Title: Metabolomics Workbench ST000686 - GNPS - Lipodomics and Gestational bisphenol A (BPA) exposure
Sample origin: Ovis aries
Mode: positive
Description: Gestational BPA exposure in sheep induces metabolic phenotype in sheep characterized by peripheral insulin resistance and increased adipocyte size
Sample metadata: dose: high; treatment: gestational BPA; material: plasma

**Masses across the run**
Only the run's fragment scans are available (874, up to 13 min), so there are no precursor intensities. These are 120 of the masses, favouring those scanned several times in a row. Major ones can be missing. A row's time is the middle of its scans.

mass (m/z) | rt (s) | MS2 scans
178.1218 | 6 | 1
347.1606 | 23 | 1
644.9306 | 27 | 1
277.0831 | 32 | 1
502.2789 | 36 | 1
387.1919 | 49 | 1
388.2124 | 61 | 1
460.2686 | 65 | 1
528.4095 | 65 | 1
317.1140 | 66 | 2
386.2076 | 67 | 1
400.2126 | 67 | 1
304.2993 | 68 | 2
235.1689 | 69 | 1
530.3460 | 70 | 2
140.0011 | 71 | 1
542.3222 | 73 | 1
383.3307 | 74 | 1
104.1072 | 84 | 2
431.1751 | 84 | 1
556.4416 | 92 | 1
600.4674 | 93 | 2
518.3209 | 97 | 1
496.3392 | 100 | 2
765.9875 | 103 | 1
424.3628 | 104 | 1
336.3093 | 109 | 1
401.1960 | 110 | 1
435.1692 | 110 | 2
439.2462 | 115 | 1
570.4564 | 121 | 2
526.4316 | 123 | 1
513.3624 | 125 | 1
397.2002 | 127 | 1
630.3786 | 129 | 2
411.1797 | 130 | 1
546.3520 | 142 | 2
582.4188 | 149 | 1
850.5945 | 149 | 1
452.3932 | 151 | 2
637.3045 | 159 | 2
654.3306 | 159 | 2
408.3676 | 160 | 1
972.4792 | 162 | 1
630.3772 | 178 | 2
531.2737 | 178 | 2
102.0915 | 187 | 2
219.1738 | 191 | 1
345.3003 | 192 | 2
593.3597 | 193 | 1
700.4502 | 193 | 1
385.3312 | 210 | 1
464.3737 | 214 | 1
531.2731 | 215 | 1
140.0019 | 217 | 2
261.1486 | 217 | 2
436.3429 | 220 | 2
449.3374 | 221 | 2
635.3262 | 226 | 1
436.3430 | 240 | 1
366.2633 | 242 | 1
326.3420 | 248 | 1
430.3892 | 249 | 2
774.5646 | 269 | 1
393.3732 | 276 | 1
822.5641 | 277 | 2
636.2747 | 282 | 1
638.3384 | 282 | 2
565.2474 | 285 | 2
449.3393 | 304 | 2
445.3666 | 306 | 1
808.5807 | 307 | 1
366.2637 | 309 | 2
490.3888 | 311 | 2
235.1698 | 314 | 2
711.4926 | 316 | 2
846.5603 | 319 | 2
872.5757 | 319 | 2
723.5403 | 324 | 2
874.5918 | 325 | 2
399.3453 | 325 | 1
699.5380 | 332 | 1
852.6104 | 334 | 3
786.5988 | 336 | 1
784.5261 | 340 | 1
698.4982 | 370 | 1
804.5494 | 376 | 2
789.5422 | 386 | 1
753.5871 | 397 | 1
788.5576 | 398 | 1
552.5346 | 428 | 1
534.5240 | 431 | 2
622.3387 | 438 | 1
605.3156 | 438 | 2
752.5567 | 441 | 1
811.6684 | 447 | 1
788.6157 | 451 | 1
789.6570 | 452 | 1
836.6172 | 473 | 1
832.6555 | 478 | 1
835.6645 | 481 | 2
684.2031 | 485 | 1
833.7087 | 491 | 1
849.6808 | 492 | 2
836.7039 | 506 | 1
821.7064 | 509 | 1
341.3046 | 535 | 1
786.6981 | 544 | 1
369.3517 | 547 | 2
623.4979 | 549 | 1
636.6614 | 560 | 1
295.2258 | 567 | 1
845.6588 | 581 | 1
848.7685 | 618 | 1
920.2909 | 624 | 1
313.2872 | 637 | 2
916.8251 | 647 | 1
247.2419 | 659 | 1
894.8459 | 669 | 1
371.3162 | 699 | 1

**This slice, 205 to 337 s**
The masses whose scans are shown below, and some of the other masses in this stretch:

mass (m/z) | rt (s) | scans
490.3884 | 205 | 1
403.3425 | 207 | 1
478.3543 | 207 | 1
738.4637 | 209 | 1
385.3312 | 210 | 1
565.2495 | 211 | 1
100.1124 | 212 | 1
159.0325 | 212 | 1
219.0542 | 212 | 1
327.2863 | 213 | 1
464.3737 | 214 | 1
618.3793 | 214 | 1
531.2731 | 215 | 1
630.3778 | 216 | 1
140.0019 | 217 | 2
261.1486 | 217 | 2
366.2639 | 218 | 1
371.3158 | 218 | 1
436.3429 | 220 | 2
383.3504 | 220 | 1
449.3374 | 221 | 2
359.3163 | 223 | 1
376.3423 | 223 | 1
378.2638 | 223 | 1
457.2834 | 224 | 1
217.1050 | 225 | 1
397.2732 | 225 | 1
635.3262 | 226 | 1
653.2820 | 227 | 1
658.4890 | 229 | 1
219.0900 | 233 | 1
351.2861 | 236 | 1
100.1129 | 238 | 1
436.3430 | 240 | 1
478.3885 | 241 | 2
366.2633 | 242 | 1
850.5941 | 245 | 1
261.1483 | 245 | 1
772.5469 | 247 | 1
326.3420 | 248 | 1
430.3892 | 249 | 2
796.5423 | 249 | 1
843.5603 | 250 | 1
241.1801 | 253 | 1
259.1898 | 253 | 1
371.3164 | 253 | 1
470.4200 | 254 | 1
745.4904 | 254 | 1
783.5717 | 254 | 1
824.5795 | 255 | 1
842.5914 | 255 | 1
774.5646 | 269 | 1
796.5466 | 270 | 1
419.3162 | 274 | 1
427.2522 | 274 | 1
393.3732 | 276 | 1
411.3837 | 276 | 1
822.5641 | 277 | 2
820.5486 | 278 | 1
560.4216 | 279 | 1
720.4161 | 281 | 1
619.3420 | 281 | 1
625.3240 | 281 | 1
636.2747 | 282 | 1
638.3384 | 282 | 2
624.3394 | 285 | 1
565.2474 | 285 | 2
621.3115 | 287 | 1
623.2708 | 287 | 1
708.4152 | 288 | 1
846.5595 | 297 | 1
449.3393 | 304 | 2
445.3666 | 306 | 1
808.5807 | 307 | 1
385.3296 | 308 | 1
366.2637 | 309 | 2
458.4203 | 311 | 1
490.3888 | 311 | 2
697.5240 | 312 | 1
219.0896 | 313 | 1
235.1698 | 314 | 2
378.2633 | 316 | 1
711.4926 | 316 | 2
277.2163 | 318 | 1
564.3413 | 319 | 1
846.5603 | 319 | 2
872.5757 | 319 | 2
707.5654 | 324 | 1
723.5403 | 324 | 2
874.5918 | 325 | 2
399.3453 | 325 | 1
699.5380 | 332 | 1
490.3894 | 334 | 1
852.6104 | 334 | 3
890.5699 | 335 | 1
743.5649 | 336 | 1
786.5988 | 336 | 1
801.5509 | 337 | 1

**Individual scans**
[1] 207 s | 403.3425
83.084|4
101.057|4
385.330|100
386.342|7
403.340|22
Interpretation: C23H47O5+; most likely C23H46O5 as [M+H]+. No structure assigned. A better scan would help confirm this. Confidence 0.89.
Ranked candidates for C23H46O5 [M+H]+:
- [3-hydroxy-2,2-bis(hydroxymethyl)propyl] octadecanoate, CCCCCCCCCCCCCCCCCC(=O)OCC(CO)(CO)CO: 0.13
- CC(CCC(C(=O)OCC(CO)(CO)CO)C(C)CC(C)(C)C)CC(C)(C)C: 0.03
- something else: 0.84
Fragment ions:
- 403.340 C23H47O5+ (precursor)
- 385.330 C23H45O4+ (H2O lost)

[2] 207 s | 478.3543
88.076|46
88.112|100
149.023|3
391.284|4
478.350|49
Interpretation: By mass alone: 88.112 C5H14N+, 88.076 C4H10NO+. Candidate ion formulas, none certain: C28H48NO5+ 0.43. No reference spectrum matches.

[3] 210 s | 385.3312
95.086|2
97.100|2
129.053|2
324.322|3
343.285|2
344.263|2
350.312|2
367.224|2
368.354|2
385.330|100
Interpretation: Tentative composition C23H45O4+.

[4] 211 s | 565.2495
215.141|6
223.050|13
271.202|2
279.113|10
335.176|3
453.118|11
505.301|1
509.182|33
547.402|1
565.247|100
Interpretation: Tentative composition C29H43O7P2+. Confidence 0.58.
Fragment ions:
- 565.247 C29H43O7P2+ (precursor)
- 509.182 C25H35O7P2+ (C4H8 lost)
- 453.118 C21H27O7P2+ (C8H16 lost)

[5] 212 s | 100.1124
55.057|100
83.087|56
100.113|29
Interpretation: Composition C6H14N+; not identified further. Some main peaks are unassigned, so the spectrum may be mixed.

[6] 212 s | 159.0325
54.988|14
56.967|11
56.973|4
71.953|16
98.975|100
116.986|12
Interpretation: Reads as inorganic or metal-containing ion. Confidence 0.80.

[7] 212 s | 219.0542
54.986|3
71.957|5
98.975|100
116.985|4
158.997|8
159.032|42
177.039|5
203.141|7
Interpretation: Reads as metal adduct ion. Confidence 0.60.

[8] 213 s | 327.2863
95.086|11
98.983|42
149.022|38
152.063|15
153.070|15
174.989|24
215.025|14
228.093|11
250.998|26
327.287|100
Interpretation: By mass alone: 95.086 C7H11+. No confident formula. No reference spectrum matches.

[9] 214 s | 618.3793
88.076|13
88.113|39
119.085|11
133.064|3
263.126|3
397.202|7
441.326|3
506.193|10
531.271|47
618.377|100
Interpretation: By mass alone: 119.085 C9H11+, 88.113 C5H14N+, 88.076 C4H10NO+. No confident formula. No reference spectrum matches.

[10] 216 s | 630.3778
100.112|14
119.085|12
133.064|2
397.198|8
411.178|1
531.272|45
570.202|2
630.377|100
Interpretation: By mass alone: 119.085 C9H11+, 100.112 C6H14N+. Candidate ion formulas, none certain: C32H57NO9P+ 0.31; C39H52NO6+ 0.26. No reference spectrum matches.

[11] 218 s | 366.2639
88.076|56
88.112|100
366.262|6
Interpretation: Tentative composition C21H36NO4+. Confidence 0.85.
Fragment ions:
- 366.262 C21H36NO4+ (precursor)
- 88.112 C5H14N+
- 88.076 C4H10NO+

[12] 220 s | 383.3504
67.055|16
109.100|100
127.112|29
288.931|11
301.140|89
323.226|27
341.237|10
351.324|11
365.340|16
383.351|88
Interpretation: Tentative composition C24H47O3+. Confidence 0.81.
Ranked candidates for C24H46O3 [M+H]+:
- CCC=CCC(O)CCOC(=O)CCCCCCCCCCCCCCC (in silico): 0.04
- 4-(oxolan-2-yl)butan-2-yl hexadecanoate, CCCCCCCCCCCCCCCC(=O)OC(C)CCC1CCCO1: 0.04
- CCCCCCCCCCCCCCCC(=O)OC1CCC(C)OC1(C)C (in silico): 0.03
- something else: 0.89
Fragment ions:
- 383.351 C24H47O3+ (precursor)
- 365.340 C24H45O2+ (H2O lost)
- 351.324 C23H43O2+ (CH4O lost)
- 127.112 C8H15O+
- 109.100 C8H13+
- 67.055 C5H7+

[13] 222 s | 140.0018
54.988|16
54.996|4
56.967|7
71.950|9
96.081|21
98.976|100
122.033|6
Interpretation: Reads as inorganic or metal-containing ion. Confidence 0.80.

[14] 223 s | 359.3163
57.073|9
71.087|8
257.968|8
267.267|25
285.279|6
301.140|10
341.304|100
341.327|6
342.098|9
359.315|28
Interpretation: Probably MG 18:0, C21H42O4, as [M+H]+. A better scan would help confirm this. Confidence 0.70.
Fragment ions:
- 359.315 C21H43O4+ (precursor)
- 341.304 C21H41O3+ (H2O lost)
- 285.279 C18H37O2+ (C3H6O2 lost)
- 267.267 C18H35O+ (C3H8O3 lost)

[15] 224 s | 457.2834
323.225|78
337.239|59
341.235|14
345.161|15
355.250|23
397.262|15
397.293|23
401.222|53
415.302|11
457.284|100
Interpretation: Precursor loses C4H8 to 401.222, C2H4O2 to 397.262. No confident formula. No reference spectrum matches.

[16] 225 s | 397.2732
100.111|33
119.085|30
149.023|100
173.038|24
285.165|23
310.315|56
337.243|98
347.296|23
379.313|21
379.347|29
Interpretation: Appears at about the same time as scan 14, and the two masses fit one molecule, C21H42O4, as [M+H]+ there and [M+K]+ here. From this scan alone: By mass alone: 119.085 C9H11+, 100.111 C6H14N+. No confident formula. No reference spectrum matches.

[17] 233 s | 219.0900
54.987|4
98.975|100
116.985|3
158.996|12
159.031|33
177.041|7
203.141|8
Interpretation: Reads as metal adduct ion. Confidence 0.71.

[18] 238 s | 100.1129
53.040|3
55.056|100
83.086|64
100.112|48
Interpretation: Composition C6H14N+; not identified further.

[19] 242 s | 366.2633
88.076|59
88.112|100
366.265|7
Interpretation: Tentative composition C21H36NO4+. Confidence 0.85.
Fragment ions:
- 366.265 C21H36NO4+ (precursor)
- 88.112 C5H14N+
- 88.076 C4H10NO+

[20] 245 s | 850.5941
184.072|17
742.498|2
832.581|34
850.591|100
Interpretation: Probably PC 40:6;O, C48H84NO9P, as [M+H]+. Confidence 0.80.
Fragment ions:
- 850.591 C48H85NO9P+ (precursor)
- 832.581 C48H83NO8P+ (H2O lost)
- 742.498 C40H73NO9P+ (C8H12 lost)
- 184.072 C5H15NO4P+

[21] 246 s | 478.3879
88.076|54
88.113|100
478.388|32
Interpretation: Tentative composition C29H52NO4+. Confidence 0.87.
Fragment ions:
- 478.388 C29H52NO4+ (precursor)
- 88.113 C5H14N+
- 88.076 C4H10NO+

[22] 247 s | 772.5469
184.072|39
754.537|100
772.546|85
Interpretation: A weak lead: PC 34:3;O, C42H78NO9P, [M+H]+. Another ion of the same compound would help confirm this. Confidence 0.69.
Fragment ions:
- 772.546 C42H79NO9P+ (precursor)
- 754.537 C42H77NO8P+ (H2O lost)
- 184.072 C5H15NO4P+

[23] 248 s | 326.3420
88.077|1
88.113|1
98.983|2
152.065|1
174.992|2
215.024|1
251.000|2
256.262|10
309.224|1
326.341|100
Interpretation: C21H44NO+; most likely C21H43NO as [M+H]+. No structure assigned. Confidence 0.99.
Ranked candidates for C21H43NO [M+H]+:
- amylamine-C16:0, CCCCCCCCCCCCCCCC(=O)NCCCCC: 0.10
- N-(3-methylbutyl)hexadecanamide, CCCCCCCCCCCCCCCC(=O)NCCC(C)C: 0.05
- CCCCCCCCCCCCCCCC(=O)NCC(C)CC (in silico): 0.05
- something else: 0.80
Fragment ions:
- 326.341 C21H44NO+ (precursor)
- 256.262 C16H34NO+ (C5H10 lost)

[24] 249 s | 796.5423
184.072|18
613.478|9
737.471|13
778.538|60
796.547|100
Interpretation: Tentative composition C44H79NO9P+. Confidence 0.58.
Fragment ions:
- 796.547 C44H79NO9P+ (precursor)
- 778.538 C44H77NO8P+ (H2O lost)
- 737.471 C41H70O9P+ (C3H9N lost)
- 184.072 C5H15NO4P+

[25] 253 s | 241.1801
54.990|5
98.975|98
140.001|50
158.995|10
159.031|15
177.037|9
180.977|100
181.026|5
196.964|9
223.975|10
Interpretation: Composition C14H25O3+; not identified further. Another ion of the same compound would help confirm this. Some main peaks are unassigned, so the spectrum may be mixed.

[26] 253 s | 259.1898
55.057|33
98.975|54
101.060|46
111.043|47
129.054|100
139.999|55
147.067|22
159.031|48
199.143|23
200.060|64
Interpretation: C14H27O4+; most likely C14H26O4 as [M+H]+. No structure assigned. Some main peaks are unassigned, so the spectrum may be mixed.

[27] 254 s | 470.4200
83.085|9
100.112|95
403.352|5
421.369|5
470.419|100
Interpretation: Composition C28H56NO4+; not identified further. A better scan would help confirm this. Confidence 0.94.
Fragment ions:
- 470.419 C28H56NO4+ (precursor)
- 421.369 C27H49O3+
- 100.112 C6H14N+
- 83.085 C6H11+

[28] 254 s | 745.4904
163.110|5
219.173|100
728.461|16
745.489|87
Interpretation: [M+NH4]+ of C44H61N3O6; best candidate, uncertain: CC(C)(C)c1cc(Cn2c(=O)n(Cc3cc(C(C)(C)C)c(O)c(C(C)(C)C)c3)c(=O)n(Cc3cc(C(C)(C)C)c(O)c(C(C)(C)C)c3)c2=O)ccc1O. Confidence 0.67. Likely class: Benzene and substituted derivatives.
Ranked candidates for C44H61N3O6 [M+NH4]+:
- CC(C)(C)c1cc(Cn2c(=O)n(Cc3cc(C(C)(C)C)c(O)c(C(C)(C)C)c3)c(=O)n(Cc3cc(C(C)(C)C)c(O)c(C(C)(C)C)c3)c2=O)ccc1O: 0.67
- something else: 0.33
Fragment ions:
- 745.489 C44H65N4O6+ (precursor)
- 728.461 C44H62N3O6+ (NH3 lost)
- 219.173 C15H23O+

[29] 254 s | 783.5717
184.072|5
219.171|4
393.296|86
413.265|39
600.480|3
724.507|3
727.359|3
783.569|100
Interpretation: C46H80NaO8+; most likely C46H80O8 as [M+Na]+. No structure assigned. Confidence 0.82.
Fragment ions:
- 783.569 C46H80NaO8+ (precursor)
- 219.171 C13H24NaO+

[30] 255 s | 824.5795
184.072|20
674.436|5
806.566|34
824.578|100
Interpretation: Tentative composition C46H83NO9P+. Confidence 0.59.
Fragment ions:
- 824.578 C46H83NO9P+ (precursor)
- 806.566 C46H81NO8P+ (H2O lost)
- 674.436 C35H65NO9P+ (C11H18 lost)
- 184.072 C5H15NO4P+

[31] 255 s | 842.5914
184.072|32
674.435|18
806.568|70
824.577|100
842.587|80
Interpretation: Precursor loses H2O to 824.577, 2 H2O to 806.568. No confident formula. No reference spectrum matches.

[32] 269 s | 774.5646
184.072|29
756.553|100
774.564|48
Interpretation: Probably PC 34:2;O, C42H80NO9P, as [M+H]+. Confidence 0.75.
Fragment ions:
- 774.564 C42H81NO9P+ (precursor)
- 756.553 C42H79NO8P+ (H2O lost)
- 184.072 C5H15NO4P+

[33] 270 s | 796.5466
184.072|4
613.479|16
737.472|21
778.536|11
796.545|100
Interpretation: Comes out with scan 32, and the two masses fit one molecule, C42H80NO9P, as [M+H]+ there and [M+Na]+ here. A weak lead: PC 34:2;O, C42H80NO9P, [M+Na]+. Another ion of the same compound would help confirm this. Confidence 0.70.
Fragment ions:
- 796.545 C42H80NNaO9P+ (precursor)
- 778.536 C42H78NNaO8P+ (H2O lost)
- 737.472 C39H71NaO9P+ (C3H9N lost)

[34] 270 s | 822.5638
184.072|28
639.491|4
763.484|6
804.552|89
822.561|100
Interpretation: Probably PC 38:6;O, C46H80NO9P, as [M+H]+. Confidence 0.83.
Fragment ions:
- 822.561 C46H81NO9P+ (precursor)
- 804.552 C46H79NO8P+ (H2O lost)
- 763.484 C43H72O9P+ (C3H9N lost)
- 184.072 C5H15NO4P+

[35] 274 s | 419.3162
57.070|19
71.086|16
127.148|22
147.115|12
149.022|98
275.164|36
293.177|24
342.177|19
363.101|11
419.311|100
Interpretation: Likely Diisononyl phthalate, CC(C)CCCCCCOC(=O)c1ccccc1C(=O)OCCCCCCC(C)C or a close isomer (C26H42O4, [M+H]+). Confidence 0.73. Likely class: Benzene and substituted derivatives.
Fragment ions:
- 419.311 C26H43O4+ (precursor)
- 275.164 C17H23O3+ (C9H20O lost)
- 149.022 C8H5O3+
- 147.115 C11H15+
- 127.148 C9H19+
- 71.086 C5H11+
- 57.070 C4H9+

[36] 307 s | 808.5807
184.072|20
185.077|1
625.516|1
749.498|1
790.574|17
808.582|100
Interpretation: Lipid: PC 38:5 (C46H82NO8P, [M+H]+). Only the total of carbons and double bonds is known.
Fragment ions:
- 808.582 C46H83NO8P+ (precursor)
- 790.574 C46H81NO7P+ (H2O lost)
- 184.072 C5H15NO4P+

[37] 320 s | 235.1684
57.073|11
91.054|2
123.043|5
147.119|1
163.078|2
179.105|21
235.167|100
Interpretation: [M+H]+ of C15H22O2; a weak lead is 3,5-Ditert-butyl-4-hydroxybenzaldehyde, CC(C)(C)c1cc(C=O)cc(C(C)(C)C)c1O or something close to it. Confidence 0.58.
Ranked candidates for C15H22O2 [M+H]+:
- 3,5-Ditert-butyl-4-hydroxybenzaldehyde, CC(C)(C)c1cc(C=O)cc(C(C)(C)C)c1O: 0.44
- 3,5-Di-tert-butylsalicylaldehyde, CC(C)(C)c1cc(C=O)c(O)c(C(C)(C)C)c1: 0.06
- something else: 0.50
Fragment ions:
- 235.167 C15H23O2+ (precursor)
- 179.105 C11H15O2+ (C4H8 lost)
- 123.043 C7H7O2+ (C8H16 lost)
- 91.054 C7H7+ (C8H16O2 lost)

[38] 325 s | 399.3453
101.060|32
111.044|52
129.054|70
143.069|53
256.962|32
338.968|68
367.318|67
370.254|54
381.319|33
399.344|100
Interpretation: [M+H]+ of C24H46O4; a weak lead is 6-O-heptadecyl 1-O-methyl hexanedioate, CCCCCCCCCCCCCCCCCOC(=O)CCCCC(=O)OC or something close to it.

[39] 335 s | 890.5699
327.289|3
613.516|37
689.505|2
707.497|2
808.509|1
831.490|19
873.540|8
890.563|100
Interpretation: Precursor ion composition C46H85NO13P+; no structure assigned.
Fragment ions:
- 890.563 C46H85NO13P+ (precursor)
- 873.540 C46H82O13P+ (NH3 lost)
- 613.516 C40H69O4+
- 327.289 C20H39O3+

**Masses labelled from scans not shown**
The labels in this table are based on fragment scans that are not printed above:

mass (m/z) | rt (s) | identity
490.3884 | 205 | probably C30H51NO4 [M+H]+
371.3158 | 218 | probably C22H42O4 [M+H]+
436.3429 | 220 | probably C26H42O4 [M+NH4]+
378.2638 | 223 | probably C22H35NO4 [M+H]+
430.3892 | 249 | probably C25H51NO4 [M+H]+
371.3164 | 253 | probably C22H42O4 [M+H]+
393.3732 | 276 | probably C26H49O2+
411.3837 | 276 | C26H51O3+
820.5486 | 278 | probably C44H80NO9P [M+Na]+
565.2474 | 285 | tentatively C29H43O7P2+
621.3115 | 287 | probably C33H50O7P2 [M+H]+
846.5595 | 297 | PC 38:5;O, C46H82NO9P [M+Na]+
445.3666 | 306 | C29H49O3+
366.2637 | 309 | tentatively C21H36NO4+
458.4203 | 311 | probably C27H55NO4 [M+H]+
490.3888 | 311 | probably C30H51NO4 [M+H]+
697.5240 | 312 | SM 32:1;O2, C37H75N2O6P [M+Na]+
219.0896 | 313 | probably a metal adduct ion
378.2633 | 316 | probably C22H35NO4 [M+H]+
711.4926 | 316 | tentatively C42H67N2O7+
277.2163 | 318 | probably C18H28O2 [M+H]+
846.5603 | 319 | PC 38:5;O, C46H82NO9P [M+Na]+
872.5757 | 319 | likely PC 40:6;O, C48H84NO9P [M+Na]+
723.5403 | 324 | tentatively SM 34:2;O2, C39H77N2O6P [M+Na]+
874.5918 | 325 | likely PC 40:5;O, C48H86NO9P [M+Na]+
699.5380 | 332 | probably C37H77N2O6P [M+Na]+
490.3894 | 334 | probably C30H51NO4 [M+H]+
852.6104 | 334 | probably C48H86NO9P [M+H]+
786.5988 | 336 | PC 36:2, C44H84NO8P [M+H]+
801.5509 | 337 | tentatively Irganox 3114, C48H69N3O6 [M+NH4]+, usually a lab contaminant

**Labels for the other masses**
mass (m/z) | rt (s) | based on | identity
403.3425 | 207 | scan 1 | probably C23H46O5 [M+H]+
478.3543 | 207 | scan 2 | no label
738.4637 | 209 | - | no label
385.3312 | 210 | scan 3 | tentatively C23H45O4+
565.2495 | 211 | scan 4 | tentatively C29H43O7P2+
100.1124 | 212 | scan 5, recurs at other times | probably C6H14N+ (the spectrum may be mixed) (perhaps background, or a peak's tail)
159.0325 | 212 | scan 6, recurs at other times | probably an inorganic or metal-containing ion (perhaps background, or a peak's tail)
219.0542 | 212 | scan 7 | probably a metal adduct ion
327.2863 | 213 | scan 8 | no label
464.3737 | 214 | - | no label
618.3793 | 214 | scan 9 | no label
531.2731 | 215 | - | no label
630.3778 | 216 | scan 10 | no label
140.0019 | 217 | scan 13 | probably an inorganic or metal-containing ion
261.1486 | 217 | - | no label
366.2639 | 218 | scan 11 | tentatively C21H36NO4+
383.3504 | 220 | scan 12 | tentatively C24H47O3+
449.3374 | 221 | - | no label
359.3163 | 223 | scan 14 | likely MG 18:0, C21H42O4 [M+H]+
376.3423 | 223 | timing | probably [M+NH4]+ of the molecule that gives 359.3163 (likely MG 18:0)
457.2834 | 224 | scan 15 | no label
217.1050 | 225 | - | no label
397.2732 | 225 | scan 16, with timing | probably [M+K]+ of the molecule that gives 359.3163 (likely MG 18:0)
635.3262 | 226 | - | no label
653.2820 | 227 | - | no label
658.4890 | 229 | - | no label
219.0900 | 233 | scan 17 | probably a metal adduct ion
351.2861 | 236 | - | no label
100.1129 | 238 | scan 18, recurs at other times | probably C6H14N+ (perhaps background, or a peak's tail)
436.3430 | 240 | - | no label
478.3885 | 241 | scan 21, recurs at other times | tentatively C29H52NO4+ (perhaps background, or a peak's tail)
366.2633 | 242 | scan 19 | tentatively C21H36NO4+
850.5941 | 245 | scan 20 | likely PC 40:6;O, C48H84NO9P [M+H]+
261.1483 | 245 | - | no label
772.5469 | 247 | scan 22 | tentatively PC 34:3;O, C42H78NO9P [M+H]+
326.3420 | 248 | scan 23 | probably C21H43NO [M+H]+
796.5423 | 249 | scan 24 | tentatively C44H79NO9P+
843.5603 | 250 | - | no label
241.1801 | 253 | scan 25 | probably C14H25O3+ (the spectrum may be mixed)
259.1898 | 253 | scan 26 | probably C14H26O4 [M+H]+ (the spectrum may be mixed)
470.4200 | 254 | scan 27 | probably C28H56NO4+
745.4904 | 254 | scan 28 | tentatively CC(C)(C)c1cc(Cn2c(=O)n(Cc3cc(C(C)(C)C)c(O)c(C(C)(C)C)c3)c(=O)n(Cc3cc(C(C)(C)C)c(O)c(C(C)(C)C)c3)c2=O)ccc1O, C44H61N3O6 [M+NH4]+, usually a lab contaminant
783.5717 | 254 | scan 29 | probably C46H80O8 [M+Na]+
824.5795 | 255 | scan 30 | tentatively C46H83NO9P+
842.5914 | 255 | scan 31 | no label
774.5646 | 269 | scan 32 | likely PC 34:2;O, C42H80NO9P [M+H]+
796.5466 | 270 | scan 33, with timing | probably [M+Na]+ of the molecule that gives 774.5646 (likely PC 34:2;O)
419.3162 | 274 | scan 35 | likely Diisononyl phthalate or an isomer, C26H42O4 [M+H]+, usually a lab contaminant
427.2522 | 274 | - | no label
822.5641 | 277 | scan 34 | likely PC 38:6;O, C46H80NO9P [M+H]+
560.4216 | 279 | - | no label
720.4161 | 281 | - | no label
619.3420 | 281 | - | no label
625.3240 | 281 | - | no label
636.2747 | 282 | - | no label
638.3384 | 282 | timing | probably [M+NH4]+ of the molecule that gives 621.3115 (C33H50O7P2)
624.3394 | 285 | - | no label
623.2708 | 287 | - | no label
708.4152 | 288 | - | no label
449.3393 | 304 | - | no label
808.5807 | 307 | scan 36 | PC 38:5, C46H82NO8P [M+H]+
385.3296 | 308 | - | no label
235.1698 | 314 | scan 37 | tentatively 3,5-Ditert-butyl-4-hydroxybenzaldehyde or an isomer, C15H22O2 [M+H]+, usually a lab contaminant
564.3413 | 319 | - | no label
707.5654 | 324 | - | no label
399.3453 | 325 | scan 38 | tentatively 6-O-heptadecyl 1-O-methyl hexanedioate or an isomer, C24H46O4 [M+H]+
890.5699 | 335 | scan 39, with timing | C46H85NO13P+, though it may just be [M+K]+ of the molecule that gives 852.6104 (C48H86NO9P)
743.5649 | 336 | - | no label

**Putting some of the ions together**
- At 223 s, 3 masses probably come from one molecule, likely MG 18:0 (C21H42O4): 359.3163 [M+H]+, 376.3423 [M+NH4]+ and 397.2732 [M+K]+.
- At 269 s, 2 masses probably come from one molecule, likely PC 34:2;O (C42H80NO9P): 774.5646 [M+H]+ and 796.5466 [M+Na]+.
- At 287 s, 2 masses probably come from one molecule, C33H50O7P2: 621.3115 [M+H]+ and 638.3384 [M+NH4]+.